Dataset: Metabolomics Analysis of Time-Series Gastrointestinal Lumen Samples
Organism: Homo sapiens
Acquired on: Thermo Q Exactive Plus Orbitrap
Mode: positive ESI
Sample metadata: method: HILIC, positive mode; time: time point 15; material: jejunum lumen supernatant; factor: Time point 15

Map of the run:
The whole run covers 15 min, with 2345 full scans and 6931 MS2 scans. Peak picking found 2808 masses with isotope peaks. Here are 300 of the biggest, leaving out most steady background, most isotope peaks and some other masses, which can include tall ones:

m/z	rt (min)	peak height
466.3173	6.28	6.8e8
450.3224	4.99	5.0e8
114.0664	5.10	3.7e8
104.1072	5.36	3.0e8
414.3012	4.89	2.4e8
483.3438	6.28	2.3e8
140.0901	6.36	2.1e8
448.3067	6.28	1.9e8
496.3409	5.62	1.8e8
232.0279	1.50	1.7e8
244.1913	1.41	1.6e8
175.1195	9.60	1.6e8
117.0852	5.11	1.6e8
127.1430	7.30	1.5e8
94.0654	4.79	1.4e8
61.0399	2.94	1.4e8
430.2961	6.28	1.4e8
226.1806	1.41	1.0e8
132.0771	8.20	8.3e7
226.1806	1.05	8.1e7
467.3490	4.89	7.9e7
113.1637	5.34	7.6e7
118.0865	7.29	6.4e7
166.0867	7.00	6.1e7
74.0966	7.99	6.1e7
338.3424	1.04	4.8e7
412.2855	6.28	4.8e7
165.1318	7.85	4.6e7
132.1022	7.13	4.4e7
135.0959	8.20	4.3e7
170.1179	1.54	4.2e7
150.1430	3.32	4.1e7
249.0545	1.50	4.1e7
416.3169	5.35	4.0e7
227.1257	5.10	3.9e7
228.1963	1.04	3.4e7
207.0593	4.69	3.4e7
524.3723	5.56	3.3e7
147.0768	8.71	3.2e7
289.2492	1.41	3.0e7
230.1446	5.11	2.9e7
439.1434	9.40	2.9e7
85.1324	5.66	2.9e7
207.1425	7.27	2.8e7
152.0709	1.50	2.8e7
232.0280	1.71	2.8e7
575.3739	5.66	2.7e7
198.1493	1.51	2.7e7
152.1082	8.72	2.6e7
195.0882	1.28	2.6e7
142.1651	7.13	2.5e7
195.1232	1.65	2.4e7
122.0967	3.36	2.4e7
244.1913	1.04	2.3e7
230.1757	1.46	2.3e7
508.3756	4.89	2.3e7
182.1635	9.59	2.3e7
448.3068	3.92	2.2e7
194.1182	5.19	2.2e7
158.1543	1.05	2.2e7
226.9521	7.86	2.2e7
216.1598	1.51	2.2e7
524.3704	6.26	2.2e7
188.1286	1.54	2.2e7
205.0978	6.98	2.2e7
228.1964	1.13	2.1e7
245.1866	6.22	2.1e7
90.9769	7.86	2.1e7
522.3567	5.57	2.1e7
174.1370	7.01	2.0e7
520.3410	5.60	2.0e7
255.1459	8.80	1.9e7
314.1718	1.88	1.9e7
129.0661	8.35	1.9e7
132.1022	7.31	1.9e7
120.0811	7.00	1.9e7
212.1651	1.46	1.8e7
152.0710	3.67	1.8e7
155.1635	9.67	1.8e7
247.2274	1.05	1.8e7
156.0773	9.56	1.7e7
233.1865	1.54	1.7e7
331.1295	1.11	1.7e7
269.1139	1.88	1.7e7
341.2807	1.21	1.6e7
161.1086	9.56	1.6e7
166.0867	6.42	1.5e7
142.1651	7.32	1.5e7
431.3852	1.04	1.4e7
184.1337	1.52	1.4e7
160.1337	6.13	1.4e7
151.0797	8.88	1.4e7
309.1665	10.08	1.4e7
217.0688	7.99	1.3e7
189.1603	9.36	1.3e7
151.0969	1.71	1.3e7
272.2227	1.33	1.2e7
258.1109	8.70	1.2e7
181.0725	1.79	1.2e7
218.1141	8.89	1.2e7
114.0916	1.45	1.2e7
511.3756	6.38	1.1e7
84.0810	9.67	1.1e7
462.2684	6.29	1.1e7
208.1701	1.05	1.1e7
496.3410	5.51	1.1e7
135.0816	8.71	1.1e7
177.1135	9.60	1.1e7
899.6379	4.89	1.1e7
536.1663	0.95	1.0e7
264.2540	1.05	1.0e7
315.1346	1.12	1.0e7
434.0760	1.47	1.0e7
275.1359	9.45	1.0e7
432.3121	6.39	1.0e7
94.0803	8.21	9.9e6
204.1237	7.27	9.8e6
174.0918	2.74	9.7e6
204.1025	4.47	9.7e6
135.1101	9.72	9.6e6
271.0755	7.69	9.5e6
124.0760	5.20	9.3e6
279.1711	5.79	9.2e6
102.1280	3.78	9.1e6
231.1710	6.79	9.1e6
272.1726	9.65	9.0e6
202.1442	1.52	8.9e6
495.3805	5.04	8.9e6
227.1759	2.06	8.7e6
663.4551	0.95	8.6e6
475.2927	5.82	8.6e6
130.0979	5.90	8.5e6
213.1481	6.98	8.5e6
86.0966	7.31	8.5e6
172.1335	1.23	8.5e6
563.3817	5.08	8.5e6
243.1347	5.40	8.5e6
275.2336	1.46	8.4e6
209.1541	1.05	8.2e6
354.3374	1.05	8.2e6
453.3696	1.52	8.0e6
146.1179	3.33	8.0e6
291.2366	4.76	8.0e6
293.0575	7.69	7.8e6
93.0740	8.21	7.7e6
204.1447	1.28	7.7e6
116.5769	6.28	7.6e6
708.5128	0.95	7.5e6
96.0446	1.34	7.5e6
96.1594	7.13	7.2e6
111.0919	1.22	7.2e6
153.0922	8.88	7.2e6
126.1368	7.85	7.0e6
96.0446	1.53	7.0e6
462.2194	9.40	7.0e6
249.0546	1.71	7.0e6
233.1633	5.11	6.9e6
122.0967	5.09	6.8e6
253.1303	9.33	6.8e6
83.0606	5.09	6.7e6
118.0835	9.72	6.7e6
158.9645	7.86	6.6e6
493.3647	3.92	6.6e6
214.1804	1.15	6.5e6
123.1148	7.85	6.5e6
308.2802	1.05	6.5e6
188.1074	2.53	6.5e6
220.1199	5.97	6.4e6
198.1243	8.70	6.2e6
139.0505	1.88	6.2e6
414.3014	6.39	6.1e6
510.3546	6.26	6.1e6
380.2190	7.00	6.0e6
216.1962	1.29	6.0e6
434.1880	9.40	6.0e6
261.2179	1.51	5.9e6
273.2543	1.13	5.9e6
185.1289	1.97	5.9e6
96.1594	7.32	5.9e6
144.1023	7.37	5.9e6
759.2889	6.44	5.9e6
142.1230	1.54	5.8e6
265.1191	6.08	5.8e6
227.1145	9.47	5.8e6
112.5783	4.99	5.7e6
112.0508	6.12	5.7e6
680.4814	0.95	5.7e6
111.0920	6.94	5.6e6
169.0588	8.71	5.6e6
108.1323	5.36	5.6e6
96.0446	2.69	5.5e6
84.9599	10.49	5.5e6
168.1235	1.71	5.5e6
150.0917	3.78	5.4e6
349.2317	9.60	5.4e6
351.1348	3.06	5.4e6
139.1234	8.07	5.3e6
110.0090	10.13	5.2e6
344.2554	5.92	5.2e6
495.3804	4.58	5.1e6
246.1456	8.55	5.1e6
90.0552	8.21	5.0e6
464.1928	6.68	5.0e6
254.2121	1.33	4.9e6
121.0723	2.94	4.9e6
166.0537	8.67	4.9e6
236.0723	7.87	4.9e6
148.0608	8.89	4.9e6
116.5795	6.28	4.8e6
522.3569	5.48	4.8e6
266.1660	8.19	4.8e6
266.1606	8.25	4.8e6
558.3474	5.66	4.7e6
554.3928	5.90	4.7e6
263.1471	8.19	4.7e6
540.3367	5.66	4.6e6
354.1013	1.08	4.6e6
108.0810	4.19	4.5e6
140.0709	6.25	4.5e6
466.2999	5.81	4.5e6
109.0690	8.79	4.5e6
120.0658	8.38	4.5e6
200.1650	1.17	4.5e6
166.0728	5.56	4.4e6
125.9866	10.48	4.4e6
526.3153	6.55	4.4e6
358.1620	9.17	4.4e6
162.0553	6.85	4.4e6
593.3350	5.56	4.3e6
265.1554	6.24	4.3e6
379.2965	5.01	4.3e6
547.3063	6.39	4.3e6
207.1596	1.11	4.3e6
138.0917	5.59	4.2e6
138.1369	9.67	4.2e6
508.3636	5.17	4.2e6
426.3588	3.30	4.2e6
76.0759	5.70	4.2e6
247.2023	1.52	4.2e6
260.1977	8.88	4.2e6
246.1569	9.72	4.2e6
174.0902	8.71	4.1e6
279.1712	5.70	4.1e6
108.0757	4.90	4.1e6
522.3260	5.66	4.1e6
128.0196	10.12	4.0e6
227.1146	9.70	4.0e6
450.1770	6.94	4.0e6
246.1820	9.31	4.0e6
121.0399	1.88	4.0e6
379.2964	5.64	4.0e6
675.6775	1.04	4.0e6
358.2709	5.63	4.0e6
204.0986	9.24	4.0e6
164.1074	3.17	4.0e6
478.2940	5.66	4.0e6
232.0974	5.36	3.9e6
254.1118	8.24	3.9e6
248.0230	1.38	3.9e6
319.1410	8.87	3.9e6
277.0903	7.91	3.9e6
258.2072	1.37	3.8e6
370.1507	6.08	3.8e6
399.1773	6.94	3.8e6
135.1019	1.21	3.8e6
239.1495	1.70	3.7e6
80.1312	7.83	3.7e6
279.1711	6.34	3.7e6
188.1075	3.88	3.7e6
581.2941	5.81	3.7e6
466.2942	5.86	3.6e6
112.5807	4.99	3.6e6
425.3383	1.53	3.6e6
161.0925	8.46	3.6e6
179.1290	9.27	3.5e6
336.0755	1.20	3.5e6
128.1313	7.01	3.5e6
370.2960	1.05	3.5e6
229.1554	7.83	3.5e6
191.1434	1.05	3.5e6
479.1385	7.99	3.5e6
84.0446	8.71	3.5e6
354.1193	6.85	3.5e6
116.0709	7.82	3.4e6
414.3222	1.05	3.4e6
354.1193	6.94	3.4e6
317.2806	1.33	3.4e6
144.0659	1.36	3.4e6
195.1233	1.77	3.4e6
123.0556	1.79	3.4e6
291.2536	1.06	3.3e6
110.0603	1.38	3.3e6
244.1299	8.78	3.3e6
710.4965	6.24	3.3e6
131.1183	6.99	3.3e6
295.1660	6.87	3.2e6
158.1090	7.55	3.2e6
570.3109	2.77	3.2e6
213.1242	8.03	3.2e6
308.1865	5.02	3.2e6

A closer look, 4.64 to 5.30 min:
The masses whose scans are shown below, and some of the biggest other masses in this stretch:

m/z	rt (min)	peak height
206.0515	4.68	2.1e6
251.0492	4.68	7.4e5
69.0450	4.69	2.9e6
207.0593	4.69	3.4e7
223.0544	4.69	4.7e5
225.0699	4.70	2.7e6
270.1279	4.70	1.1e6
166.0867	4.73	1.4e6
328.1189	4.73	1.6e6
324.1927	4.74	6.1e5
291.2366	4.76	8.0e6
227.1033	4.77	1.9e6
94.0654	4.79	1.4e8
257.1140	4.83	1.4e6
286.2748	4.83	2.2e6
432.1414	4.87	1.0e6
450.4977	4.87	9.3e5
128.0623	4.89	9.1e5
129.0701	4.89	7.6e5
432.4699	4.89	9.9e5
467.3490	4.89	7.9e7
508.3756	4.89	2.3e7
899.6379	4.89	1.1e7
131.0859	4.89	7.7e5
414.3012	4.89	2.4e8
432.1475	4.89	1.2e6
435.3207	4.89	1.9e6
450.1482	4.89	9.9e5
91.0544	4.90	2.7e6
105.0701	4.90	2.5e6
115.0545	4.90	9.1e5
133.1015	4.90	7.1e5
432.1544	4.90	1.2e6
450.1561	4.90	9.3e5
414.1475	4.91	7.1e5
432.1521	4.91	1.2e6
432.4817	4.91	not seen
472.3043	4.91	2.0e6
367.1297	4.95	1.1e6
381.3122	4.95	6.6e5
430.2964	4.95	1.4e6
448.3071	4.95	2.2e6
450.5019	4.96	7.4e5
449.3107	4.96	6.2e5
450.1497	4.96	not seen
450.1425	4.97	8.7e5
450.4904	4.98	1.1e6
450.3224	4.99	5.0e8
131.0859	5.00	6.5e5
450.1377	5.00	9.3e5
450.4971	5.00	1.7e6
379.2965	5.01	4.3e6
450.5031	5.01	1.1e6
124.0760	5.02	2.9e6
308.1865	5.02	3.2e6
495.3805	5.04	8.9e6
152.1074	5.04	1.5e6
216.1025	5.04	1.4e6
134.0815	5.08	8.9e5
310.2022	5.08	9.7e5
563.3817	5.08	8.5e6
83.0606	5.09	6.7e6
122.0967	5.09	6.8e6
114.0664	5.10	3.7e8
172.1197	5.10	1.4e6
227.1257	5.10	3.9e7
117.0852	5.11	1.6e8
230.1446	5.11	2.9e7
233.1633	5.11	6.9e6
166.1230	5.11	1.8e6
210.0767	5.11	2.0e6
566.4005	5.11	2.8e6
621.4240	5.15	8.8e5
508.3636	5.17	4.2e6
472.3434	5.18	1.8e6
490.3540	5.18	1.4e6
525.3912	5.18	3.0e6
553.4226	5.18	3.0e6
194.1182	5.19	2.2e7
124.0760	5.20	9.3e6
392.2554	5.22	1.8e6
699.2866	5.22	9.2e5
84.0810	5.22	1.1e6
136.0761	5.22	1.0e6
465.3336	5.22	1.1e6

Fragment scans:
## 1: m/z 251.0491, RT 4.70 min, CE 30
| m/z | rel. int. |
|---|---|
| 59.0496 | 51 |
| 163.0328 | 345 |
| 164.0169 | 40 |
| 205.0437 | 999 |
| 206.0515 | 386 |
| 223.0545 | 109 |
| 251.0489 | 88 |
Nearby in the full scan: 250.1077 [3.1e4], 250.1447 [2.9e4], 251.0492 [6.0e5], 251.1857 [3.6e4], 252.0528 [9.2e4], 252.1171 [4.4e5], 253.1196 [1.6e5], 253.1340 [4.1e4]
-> Fragments: 223.0545 C10H11N2O2S+, 205.0437 C10H9N2OS+, 163.0328 C8H7N2S+. Ion C11H11N2O3S+, likely [M+H]+ of C11H10N2O3S; structure open. Estimated probability 0.86.

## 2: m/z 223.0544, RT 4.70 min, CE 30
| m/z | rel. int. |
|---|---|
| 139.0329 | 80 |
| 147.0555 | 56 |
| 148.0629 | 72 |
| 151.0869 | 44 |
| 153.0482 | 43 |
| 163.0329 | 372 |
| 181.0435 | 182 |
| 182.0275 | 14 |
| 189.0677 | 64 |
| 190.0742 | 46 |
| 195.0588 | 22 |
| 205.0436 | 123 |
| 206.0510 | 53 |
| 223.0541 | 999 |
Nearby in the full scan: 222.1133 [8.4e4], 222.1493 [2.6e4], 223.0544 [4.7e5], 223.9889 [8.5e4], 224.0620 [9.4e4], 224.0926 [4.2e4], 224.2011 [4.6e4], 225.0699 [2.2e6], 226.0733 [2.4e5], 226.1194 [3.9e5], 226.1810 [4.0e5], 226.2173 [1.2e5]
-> Elutes with scan 1, which has this ion among its fragments, so it may be a piece formed before the scan. From this scan alone: Fragments: 205.0436 C10H9N2OS+, 181.0435 C8H9N2OS+, 163.0329 C8H7N2S+, 139.0329 C6H7N2S+. Ion C10H11N2O2S+, likely [M+H]+ of C10H10N2O2S; structure open. Estimated probability 0.92.
Ranked candidates for C10H10N2O2S [M+H]+:
- N-(3-oxo-4H-1,4-benzothiazin-6-yl)acetamide, CC(=O)Nc1ccc2c(c1)NC(=O)CS2 (17%)
- CC(=O)Nc1ccc2c(c1)SCC(=O)N2 (in silico) (8%)
- none of these (75%)

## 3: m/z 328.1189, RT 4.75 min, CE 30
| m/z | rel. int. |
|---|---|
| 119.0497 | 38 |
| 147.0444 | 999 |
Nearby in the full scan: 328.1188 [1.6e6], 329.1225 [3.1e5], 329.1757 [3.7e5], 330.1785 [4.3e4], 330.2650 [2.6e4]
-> The ion is C18H18NO5+. Estimated probability 0.99.

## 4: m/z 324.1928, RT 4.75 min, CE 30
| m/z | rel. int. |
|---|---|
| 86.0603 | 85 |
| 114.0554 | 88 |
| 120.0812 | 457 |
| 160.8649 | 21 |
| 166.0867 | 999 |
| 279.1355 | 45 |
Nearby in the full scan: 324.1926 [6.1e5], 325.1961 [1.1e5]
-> Peaks explained: 279.1355 C14H19N2O4+, 166.0867 C9H12NO2+, 120.0812 C8H10N+, 114.0554 C5H8NO2+, 86.0603 C4H8NO+. Ion C16H26N3O4+, likely [M+NH4]+ of C16H22N2O4; structure open. Estimated probability 0.74.
Ranked candidates for C16H22N2O4 [M+NH4]+:
- CCOC(=O)C(Cc1ccccc1)NC(=O)C(C)NC(C)=O (21%)
- acetyl-phenylalanylvaline, CC(=O)NC(Cc1ccccc1)C(=O)NC(C(=O)O)C(C)C (3%)
- none of these (76%)

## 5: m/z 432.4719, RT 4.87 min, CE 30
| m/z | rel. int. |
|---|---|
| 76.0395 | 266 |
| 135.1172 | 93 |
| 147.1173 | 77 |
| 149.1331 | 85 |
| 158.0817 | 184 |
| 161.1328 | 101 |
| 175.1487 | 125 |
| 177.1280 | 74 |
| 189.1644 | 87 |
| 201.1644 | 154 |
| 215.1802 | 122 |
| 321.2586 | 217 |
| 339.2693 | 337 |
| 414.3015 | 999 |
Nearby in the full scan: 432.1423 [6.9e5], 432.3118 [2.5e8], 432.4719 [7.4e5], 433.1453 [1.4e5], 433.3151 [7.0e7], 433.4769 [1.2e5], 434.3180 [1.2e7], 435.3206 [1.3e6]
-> Low-mass fragments fit 161.1328 C12H17+, 158.0817 C7H12NO3+, 149.1331 C11H17+, 135.1172 C10H15+, 76.0395 C2H6NO2+. No confident formula. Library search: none. The spectrum may be mixed.

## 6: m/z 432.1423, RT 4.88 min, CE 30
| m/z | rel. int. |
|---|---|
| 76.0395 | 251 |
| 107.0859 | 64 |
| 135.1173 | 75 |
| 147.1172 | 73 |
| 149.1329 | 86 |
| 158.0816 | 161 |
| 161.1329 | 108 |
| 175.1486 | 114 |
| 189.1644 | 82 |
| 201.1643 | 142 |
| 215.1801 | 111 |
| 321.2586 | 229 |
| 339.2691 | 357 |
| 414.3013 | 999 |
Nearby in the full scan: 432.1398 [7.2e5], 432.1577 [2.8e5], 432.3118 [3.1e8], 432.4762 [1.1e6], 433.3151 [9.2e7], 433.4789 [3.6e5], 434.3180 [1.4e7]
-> Low-mass fragments fit 161.1329 C12H17+, 158.0816 C7H12NO3+, 149.1329 C11H17+, 135.1173 C10H15+, 76.0395 C2H6NO2+. No confident formula. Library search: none. The spectrum may be mixed.

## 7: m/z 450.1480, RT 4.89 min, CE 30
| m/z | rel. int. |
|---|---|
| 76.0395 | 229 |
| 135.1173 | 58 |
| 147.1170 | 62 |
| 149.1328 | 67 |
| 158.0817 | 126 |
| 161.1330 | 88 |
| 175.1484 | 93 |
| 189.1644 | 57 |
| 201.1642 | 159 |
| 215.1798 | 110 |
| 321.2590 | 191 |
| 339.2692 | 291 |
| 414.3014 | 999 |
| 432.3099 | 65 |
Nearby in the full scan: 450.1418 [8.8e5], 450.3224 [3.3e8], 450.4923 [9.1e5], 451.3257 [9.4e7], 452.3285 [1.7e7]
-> Low-mass fragments fit 161.1330 C12H17+, 158.0817 C7H12NO3+, 149.1328 C11H17+, 147.1170 C11H15+, 76.0395 C2H6NO2+. No confident formula. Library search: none.

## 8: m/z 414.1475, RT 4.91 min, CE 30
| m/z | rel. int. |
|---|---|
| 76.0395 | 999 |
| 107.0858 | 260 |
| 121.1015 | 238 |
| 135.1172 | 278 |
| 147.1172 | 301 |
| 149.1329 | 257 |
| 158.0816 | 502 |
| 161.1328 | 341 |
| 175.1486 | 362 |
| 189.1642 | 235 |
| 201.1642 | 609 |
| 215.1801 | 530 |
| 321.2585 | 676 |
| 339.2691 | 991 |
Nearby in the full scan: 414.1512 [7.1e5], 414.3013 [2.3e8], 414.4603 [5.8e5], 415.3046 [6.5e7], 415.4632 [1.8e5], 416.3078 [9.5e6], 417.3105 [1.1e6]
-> Low-mass fragments fit 161.1328 C12H17+, 158.0816 C7H12NO3+, 147.1172 C11H15+, 135.1172 C10H15+, 76.0395 C2H6NO2+. No confident formula. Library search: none. The spectrum may be mixed.

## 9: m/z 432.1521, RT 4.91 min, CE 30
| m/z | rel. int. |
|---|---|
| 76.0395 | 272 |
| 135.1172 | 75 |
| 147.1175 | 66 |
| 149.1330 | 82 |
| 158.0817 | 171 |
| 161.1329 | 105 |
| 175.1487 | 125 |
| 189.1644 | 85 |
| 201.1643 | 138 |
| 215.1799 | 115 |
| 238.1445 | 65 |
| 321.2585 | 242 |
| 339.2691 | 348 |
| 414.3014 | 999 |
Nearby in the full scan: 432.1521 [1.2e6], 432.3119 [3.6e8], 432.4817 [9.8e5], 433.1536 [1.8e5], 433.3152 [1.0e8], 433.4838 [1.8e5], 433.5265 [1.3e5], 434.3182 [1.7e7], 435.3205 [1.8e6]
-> Low-mass fragments fit 161.1329 C12H17+, 158.0817 C7H12NO3+, 149.1330 C11H17+, 135.1172 C10H15+, 76.0395 C2H6NO2+. No confident formula. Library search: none. The spectrum may be mixed.

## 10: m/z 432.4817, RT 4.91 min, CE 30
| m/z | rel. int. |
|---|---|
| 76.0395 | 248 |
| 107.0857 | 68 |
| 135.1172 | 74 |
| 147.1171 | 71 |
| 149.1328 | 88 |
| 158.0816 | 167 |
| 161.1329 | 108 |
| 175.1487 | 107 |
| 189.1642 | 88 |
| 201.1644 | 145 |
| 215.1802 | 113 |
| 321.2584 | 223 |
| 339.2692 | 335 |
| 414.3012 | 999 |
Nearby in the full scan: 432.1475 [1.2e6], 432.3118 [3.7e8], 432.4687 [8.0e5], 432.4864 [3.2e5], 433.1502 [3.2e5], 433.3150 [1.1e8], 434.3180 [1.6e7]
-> Low-mass fragments fit 161.1329 C12H17+, 158.0816 C7H12NO3+, 149.1328 C11H17+, 135.1172 C10H15+, 76.0395 C2H6NO2+. No confident formula. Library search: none.

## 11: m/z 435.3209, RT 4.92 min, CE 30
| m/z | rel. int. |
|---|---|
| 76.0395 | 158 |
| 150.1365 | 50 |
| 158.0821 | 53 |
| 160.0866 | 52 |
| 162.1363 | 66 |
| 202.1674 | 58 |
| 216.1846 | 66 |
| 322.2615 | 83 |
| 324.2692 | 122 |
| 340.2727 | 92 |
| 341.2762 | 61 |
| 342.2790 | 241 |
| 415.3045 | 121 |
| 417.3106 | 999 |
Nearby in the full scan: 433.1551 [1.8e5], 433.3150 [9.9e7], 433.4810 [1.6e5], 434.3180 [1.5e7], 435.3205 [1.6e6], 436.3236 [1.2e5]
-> Precursor loses H2O to 417.3106. Low-mass fragments fit 76.0395 C2H6NO2+. Candidate ion formulas, none certain: C23H44N2NaO4+, score 0.15. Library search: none.

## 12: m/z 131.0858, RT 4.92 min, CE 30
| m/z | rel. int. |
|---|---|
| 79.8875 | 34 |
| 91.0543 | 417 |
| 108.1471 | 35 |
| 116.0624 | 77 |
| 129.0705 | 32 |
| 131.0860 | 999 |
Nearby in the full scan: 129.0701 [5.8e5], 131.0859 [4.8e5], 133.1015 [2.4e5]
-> The ion is C10H11+. Estimated probability 1.00.

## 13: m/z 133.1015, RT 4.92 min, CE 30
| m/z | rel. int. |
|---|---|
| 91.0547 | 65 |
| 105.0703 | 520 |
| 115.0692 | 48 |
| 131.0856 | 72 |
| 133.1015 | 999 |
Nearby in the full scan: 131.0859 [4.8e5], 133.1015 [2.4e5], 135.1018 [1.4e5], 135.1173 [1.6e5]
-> Assigned ions: 105.0703 C8H9+, 91.0547 C7H7+. The ion is C10H13+. Estimated probability 1.00.

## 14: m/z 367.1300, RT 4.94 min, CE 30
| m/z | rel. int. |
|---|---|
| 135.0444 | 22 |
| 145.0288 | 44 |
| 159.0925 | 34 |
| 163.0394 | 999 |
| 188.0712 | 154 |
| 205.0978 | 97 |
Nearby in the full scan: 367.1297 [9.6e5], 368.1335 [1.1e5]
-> Fragments: 188.0712 C11H10NO2+, 163.0394 C9H7O3+. [M+H]+ of C20H18N2O5, probably N-Caffeoyltryptophan, O=C(C=Cc1ccc(O)c(O)c1)NC(Cc1c[nH]c2ccccc12)C(=O)O. Estimated probability 0.77.
Ranked candidates for C20H18N2O5 [M+H]+:
- N-Caffeoyltryptophan, O=C(C=Cc1ccc(O)c(O)c1)NC(Cc1c[nH]c2ccccc12)C(=O)O (77%)
- NC(Cc1c[nH]c2ccccc12)C(=O)OC(=O)C=Cc1ccc(O)c(O)c1 (3%)
- none of these (20%)

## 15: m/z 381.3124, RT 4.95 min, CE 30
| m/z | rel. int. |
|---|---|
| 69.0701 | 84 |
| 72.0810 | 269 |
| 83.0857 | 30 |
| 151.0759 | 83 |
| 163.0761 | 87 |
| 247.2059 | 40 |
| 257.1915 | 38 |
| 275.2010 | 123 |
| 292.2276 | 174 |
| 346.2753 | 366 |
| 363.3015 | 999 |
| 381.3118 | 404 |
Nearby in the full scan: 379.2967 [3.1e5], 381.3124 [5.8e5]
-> Peaks explained: 363.3015 C22H39N2O2+, 346.2753 C22H36NO2+, 292.2276 C18H30NO2+, 163.0761 C10H11O2+, 72.0810 C4H10N+, 69.0701 C5H9+. Ion C22H41N2O3+, likely [M+H]+ of C22H40N2O3; structure open. Estimated probability 0.94.

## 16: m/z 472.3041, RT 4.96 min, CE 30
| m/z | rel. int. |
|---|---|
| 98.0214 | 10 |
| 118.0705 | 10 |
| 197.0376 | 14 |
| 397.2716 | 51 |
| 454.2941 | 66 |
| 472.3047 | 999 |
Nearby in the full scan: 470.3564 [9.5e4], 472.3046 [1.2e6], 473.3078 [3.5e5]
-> Precursor loses H2O to 454.2941, C2H5NO2 to 397.2716. Assigned ions: 454.2941 C26H41NNaO4+, 397.2716 C24H38NaO3+, 98.0214 C2H5NNaO2+. [M+Na]+ of C26H43NO5; best candidate, uncertain: glycodeoxycholic acid, CC(CCC(=O)NCC(=O)O)C1CCC2C3CCC4CC(O)CCC4(C)C3CC(O)C12C. Estimated probability 0.53.
Ranked candidates for C26H43NO5 [M+Na]+:
- glycodeoxycholic acid, CC(CCC(=O)NCC(=O)O)C1CCC2C3CCC4CC(O)CCC4(C)C3CC(O)C12C (53%)
- CC(CCC(=O)NCC(=O)O)C1CCC2C3C(O)CC4CCCCC4(C)C3CC(O)C12C (in silico) (6%)
- Glycohyodeoxycholic acid, CC(CCC(=O)NCC(=O)O)C1CCC2C3CC(O)C4CC(O)CCC4(C)C3CCC12C (4%)
- none of these (37%)

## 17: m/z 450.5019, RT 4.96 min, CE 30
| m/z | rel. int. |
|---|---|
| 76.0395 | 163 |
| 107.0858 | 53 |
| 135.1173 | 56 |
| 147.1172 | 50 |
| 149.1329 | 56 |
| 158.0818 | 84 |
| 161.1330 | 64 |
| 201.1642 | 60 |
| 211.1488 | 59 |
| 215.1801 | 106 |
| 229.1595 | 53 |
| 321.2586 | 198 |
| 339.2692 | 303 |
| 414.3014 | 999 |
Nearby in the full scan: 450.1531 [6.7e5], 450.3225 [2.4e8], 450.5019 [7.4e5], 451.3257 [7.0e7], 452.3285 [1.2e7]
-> Low-mass fragments fit 161.1330 C12H17+, 158.0818 C7H12NO3+, 149.1329 C11H17+, 135.1173 C10H15+, 76.0395 C2H6NO2+. No confident formula. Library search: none. The spectrum may be mixed.

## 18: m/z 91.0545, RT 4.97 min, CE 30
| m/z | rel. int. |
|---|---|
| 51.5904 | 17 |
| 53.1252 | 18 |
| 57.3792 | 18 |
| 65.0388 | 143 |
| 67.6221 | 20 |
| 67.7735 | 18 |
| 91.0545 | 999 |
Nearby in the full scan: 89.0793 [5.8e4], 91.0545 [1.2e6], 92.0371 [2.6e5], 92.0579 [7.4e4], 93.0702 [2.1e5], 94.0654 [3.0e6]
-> The ion is C7H7+. This scan alone may not settle the call. Estimated probability 0.94.

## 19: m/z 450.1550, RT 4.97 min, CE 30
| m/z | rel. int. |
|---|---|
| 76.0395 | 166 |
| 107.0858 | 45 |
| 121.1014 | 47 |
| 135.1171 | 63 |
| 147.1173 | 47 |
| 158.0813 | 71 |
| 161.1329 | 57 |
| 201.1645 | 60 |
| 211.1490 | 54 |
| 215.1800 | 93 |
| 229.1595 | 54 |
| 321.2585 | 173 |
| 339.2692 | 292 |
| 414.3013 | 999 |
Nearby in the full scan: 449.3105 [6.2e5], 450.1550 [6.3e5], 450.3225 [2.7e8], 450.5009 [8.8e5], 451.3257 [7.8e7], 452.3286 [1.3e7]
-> Low-mass fragments fit 161.1329 C12H17+, 158.0813 C7H12NO3+, 135.1171 C10H15+, 76.0395 C2H6NO2+. No confident formula. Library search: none. The spectrum may be mixed.

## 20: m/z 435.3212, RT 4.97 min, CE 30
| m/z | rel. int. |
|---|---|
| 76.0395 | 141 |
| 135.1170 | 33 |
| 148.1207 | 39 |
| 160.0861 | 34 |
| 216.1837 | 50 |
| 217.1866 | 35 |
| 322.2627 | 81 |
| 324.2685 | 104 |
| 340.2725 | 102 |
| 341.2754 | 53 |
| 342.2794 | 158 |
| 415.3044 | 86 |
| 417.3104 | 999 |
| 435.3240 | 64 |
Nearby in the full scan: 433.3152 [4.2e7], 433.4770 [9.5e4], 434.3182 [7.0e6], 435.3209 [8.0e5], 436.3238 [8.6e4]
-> Precursor loses H2O to 417.3104. Low-mass fragments fit 76.0395 C2H6NO2+. No confident formula. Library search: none.

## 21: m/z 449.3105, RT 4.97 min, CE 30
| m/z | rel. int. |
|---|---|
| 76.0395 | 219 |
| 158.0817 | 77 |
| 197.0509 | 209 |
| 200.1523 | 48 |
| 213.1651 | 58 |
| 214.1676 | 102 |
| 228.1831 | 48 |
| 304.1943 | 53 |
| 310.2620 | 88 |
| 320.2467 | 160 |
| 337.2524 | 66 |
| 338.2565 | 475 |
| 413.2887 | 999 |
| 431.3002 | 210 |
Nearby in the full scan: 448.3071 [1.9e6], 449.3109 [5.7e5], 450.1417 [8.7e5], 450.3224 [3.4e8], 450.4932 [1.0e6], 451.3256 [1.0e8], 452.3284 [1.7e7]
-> Precursor loses H2O to 431.3002, 2 H2O to 413.2887. The ion is C26H42NO5+. The selected precursor is its M+1 isotope peak.

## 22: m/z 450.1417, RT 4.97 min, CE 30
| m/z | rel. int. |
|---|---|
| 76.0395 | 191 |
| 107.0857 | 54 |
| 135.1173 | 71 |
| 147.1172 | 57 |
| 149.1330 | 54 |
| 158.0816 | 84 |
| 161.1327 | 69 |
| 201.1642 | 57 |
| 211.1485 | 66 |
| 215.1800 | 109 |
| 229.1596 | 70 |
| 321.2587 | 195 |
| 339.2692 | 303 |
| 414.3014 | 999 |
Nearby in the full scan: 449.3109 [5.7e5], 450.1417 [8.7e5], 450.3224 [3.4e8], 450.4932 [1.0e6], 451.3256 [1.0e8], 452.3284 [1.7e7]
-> Low-mass fragments fit 161.1327 C12H17+, 158.0816 C7H12NO3+, 147.1172 C11H15+, 135.1173 C10H15+, 76.0395 C2H6NO2+. No confident formula. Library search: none. The spectrum may be mixed.

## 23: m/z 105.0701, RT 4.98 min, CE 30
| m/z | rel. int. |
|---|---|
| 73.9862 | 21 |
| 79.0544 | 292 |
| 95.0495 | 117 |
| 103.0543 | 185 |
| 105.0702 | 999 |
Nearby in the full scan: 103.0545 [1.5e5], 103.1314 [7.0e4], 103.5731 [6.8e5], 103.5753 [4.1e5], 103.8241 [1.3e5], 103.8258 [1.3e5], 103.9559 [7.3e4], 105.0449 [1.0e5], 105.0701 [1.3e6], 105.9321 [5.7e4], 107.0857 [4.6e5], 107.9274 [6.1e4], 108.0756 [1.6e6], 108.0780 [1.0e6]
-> The ion is C8H9+.

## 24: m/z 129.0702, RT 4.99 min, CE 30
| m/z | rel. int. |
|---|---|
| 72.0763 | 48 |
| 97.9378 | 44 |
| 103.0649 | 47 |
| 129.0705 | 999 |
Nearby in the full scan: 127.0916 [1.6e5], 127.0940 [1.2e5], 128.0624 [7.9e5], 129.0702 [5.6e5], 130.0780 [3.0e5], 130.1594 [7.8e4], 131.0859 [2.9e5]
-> Ion formula probably C10H9+.

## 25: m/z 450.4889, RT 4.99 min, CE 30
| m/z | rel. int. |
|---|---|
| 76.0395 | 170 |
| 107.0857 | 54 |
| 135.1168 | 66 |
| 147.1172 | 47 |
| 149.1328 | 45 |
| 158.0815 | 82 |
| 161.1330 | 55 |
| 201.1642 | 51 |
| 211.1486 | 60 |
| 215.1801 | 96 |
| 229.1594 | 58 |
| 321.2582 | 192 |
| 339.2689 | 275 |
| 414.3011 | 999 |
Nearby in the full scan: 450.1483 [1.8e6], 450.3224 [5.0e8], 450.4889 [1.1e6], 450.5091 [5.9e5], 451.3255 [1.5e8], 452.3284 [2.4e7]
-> Low-mass fragments fit 161.1330 C12H17+, 158.0815 C7H12NO3+, 135.1168 C10H15+, 107.0857 C8H11+, 76.0395 C2H6NO2+. No confident formula. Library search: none. The spectrum may be mixed.

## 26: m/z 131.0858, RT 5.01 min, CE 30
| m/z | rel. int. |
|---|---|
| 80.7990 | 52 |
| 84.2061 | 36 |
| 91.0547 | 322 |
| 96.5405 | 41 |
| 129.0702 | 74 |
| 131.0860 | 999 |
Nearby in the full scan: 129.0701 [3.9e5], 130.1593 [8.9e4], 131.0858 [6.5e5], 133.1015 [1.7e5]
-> The ion is C10H11+. Estimated probability 1.00.

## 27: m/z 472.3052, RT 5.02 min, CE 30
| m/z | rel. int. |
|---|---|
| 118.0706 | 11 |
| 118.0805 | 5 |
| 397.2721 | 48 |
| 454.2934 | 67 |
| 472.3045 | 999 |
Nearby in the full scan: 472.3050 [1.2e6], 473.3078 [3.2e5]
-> Precursor loses H2O to 454.2934, C2H5NO2 to 397.2721. Fragment formulas: 454.2934 C26H41NNaO4+, 397.2721 C24H38NaO3+. [M+Na]+ of C26H43NO5; best candidate, uncertain: glycodeoxycholic acid, CC(CCC(=O)NCC(=O)O)C1CCC2C3CCC4CC(O)CCC4(C)C3CC(O)C12C. Estimated probability 0.53.
Ranked candidates for C26H43NO5 [M+Na]+:
- glycodeoxycholic acid, CC(CCC(=O)NCC(=O)O)C1CCC2C3CCC4CC(O)CCC4(C)C3CC(O)C12C (53%)
- CC(CCC(=O)NCC(=O)O)C1CCC2C3C(O)CC4CCCCC4(C)C3CC(O)C12C (in silico) (6%)
- Glycohyodeoxycholic acid, CC(CCC(=O)NCC(=O)O)C1CCC2C3CC(O)C4CC(O)CCC4(C)C3CCC12C (4%)
- none of these (37%)

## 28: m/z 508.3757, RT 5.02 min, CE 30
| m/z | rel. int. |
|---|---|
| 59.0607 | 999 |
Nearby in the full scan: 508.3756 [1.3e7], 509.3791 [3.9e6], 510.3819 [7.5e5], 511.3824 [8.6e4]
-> Ion formula probably C28H50N3O5+. This ion alone may not settle the call. Estimated probability 0.82.

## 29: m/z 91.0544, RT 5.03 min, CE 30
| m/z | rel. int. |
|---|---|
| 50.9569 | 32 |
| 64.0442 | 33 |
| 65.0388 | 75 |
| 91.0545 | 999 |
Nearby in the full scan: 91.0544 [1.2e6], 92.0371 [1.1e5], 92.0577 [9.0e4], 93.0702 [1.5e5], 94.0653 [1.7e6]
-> The ion is C7H7+. Estimated probability 0.91.

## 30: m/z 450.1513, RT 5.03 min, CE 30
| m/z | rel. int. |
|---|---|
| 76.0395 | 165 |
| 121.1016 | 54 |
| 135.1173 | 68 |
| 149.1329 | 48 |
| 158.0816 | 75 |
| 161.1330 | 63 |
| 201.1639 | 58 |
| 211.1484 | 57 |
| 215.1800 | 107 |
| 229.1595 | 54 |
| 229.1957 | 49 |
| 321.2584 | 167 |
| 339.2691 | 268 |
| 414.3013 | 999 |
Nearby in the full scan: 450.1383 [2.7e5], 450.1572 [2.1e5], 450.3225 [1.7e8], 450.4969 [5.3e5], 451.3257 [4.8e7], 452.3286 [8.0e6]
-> Low-mass fragments fit 161.1330 C12H17+, 158.0816 C7H12NO3+, 135.1173 C10H15+, 121.1016 C9H13+, 76.0395 C2H6NO2+. No confident formula. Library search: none.

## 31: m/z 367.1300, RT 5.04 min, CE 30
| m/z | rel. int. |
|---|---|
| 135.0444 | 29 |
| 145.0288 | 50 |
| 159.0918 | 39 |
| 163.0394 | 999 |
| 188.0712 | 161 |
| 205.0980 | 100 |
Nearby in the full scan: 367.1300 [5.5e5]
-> Fragment formulas: 188.0712 C11H10NO2+, 163.0394 C9H7O3+. [M+H]+ of C20H18N2O5, probably N-Caffeoyltryptophan, O=C(C=Cc1ccc(O)c(O)c1)NC(Cc1c[nH]c2ccccc12)C(=O)O. Estimated probability 0.77.
Ranked candidates for C20H18N2O5 [M+H]+:
- N-Caffeoyltryptophan, O=C(C=Cc1ccc(O)c(O)c1)NC(Cc1c[nH]c2ccccc12)C(=O)O (77%)
- NC(Cc1c[nH]c2ccccc12)C(=O)OC(=O)C=Cc1ccc(O)c(O)c1 (3%)
- none of these (20%)

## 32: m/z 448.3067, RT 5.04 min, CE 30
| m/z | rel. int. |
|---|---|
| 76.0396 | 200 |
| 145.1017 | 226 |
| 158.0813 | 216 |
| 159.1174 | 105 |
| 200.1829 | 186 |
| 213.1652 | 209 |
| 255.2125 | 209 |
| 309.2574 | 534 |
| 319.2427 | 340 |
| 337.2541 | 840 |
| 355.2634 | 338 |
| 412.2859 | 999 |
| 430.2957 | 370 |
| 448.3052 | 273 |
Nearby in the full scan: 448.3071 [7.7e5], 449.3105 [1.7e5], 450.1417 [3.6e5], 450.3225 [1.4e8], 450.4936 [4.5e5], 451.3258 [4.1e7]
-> Precursor loses H2O to 430.2957, 2 H2O to 412.2859. Assigned product ions: 430.2957 C26H40NO4+, 412.2859 C26H38NO3+, 337.2541 C24H33O+, 319.2427 C24H31+. Ion C26H42NO5+, likely [M+H]+ of C26H41NO5; structure open. Estimated probability 0.87. Class: Steroids and steroid derivatives.
Ranked candidates for C26H41NO5 [M+H]+:
- CC(CCC(=O)NCC(=O)O)C1CCC2C3CCC4CC(O)CCC4(C)C3CC(=O)C12C (in silico) (16%)
- none of these (84%)

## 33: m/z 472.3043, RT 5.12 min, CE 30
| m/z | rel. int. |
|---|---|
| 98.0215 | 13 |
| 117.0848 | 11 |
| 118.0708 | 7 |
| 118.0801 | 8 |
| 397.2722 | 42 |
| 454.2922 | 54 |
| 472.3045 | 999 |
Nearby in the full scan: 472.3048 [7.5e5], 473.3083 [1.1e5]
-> Precursor loses C2H5NO2 to 397.2722. Peaks explained: 397.2722 C24H38NaO3+, 98.0215 C2H5NNaO2+. [M+Na]+ of C26H43NO5; best candidate, uncertain: glycodeoxycholic acid, CC(CCC(=O)NCC(=O)O)C1CCC2C3CCC4CC(O)CCC4(C)C3CC(O)C12C.

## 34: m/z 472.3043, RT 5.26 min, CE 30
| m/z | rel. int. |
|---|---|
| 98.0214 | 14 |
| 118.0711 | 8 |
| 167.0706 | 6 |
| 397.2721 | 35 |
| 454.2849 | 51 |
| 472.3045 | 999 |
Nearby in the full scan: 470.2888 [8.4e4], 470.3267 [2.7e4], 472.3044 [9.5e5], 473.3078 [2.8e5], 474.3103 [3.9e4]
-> Precursor loses C2H5NO2 to 397.2721. [M+Na]+ of C26H43NO5; best candidate, uncertain: glycodeoxycholic acid, CC(CCC(=O)NCC(=O)O)C1CCC2C3CCC4CC(O)CCC4(C)C3CC(O)C12C.

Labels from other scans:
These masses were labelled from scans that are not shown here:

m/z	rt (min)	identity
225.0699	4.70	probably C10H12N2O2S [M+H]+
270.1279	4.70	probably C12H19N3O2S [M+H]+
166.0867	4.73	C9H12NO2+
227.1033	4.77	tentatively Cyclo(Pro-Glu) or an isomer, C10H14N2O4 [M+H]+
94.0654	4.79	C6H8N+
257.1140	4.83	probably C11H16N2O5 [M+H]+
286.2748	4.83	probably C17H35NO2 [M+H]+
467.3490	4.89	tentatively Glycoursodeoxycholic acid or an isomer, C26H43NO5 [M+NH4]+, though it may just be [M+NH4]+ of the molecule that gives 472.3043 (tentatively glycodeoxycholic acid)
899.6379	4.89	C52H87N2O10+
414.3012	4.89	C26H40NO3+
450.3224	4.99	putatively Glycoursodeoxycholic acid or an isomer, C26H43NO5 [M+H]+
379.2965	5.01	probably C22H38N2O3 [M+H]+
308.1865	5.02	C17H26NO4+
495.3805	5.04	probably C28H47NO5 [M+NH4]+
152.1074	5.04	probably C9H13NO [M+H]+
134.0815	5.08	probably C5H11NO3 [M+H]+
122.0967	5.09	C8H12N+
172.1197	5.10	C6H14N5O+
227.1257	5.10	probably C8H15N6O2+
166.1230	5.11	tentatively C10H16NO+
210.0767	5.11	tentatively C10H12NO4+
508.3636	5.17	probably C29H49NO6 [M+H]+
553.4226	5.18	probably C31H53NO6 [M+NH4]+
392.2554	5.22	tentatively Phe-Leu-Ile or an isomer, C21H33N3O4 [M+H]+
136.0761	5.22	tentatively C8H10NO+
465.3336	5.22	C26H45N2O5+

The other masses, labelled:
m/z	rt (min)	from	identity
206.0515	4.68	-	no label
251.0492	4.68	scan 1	probably C11H10N2O3S [M+H]+
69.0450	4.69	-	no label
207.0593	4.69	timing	probably [M+H-H2O]+ of the molecule that gives 225.0699 (C10H12N2O2S)
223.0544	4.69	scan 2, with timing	C10H11N2O2S+, probably an in-source fragment of the molecule that gives 251.0492 (C11H10N2O3S)
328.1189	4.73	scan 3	C18H18NO5+
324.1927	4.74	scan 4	probably C16H22N2O4 [M+NH4]+
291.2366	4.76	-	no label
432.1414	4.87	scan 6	no label
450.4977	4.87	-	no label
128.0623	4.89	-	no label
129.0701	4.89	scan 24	tentatively C10H9+
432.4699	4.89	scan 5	no label
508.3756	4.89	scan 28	tentatively C28H50N3O5+
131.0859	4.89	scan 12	C10H11+
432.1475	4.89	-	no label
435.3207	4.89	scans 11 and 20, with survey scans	probably an isotope peak of 432.3118
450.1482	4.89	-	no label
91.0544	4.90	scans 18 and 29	probably C7H7+
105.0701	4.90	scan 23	probably C8H9+
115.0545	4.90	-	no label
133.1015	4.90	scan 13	C10H13+
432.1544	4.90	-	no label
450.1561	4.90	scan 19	no label
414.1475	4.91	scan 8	no label
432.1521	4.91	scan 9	no label
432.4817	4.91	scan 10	no label
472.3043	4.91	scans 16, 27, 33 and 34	tentatively glycodeoxycholic acid, C26H43NO5 [M+Na]+
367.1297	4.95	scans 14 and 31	likely N-Caffeoyltryptophan, C20H18N2O5 [M+H]+
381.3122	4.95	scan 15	probably C22H40N2O3 [M+H]+
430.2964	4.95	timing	probably [M+H-H2O]+ of the molecule that gives 448.3071 (C26H41NO5)
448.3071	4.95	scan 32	probably C26H41NO5 [M+H]+
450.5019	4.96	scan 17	no label
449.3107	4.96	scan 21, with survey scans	probably an isotope peak of 448.3071
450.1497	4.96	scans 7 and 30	no label
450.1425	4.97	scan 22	no label
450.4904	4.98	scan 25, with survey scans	probably an isotope peak of 450.1561
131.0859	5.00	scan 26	C10H11+
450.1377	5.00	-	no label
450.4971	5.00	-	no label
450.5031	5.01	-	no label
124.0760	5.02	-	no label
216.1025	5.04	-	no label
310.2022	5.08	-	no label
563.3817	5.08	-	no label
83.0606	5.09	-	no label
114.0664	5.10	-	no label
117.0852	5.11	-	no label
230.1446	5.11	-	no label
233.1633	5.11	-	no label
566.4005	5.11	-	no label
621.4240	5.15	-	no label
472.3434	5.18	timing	probably [M+H-2H2O]+ of the molecule that gives 508.3636 (C29H49NO6)
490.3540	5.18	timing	probably [M+H-H2O]+ of the molecule that gives 508.3636 (C29H49NO6)
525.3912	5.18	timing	probably [M+NH4]+ of the molecule that gives 508.3636 (C29H49NO6)
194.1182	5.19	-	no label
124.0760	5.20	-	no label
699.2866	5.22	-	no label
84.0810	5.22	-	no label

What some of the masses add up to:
- At 4.68 min, 2 masses probably come from one molecule, C11H10N2O3S: 251.0492 [M+H]+ and 223.0544 fragment.
- At 4.70 min, 2 masses probably come from one molecule, C10H12N2O2S: 225.0699 [M+H]+ and 207.0593 [M+H-H2O]+.
- At 4.95 min, 2 masses probably come from one molecule, C26H41NO5: 448.3071 [M+H]+ and 430.2964 [M+H-H2O]+.
- At 5.17 min, 4 masses probably come from one molecule, C29H49NO6: 508.3636 [M+H]+, 525.3912 [M+NH4]+, 490.3540 [M+H-H2O]+ and 472.3434 [M+H-2H2O]+.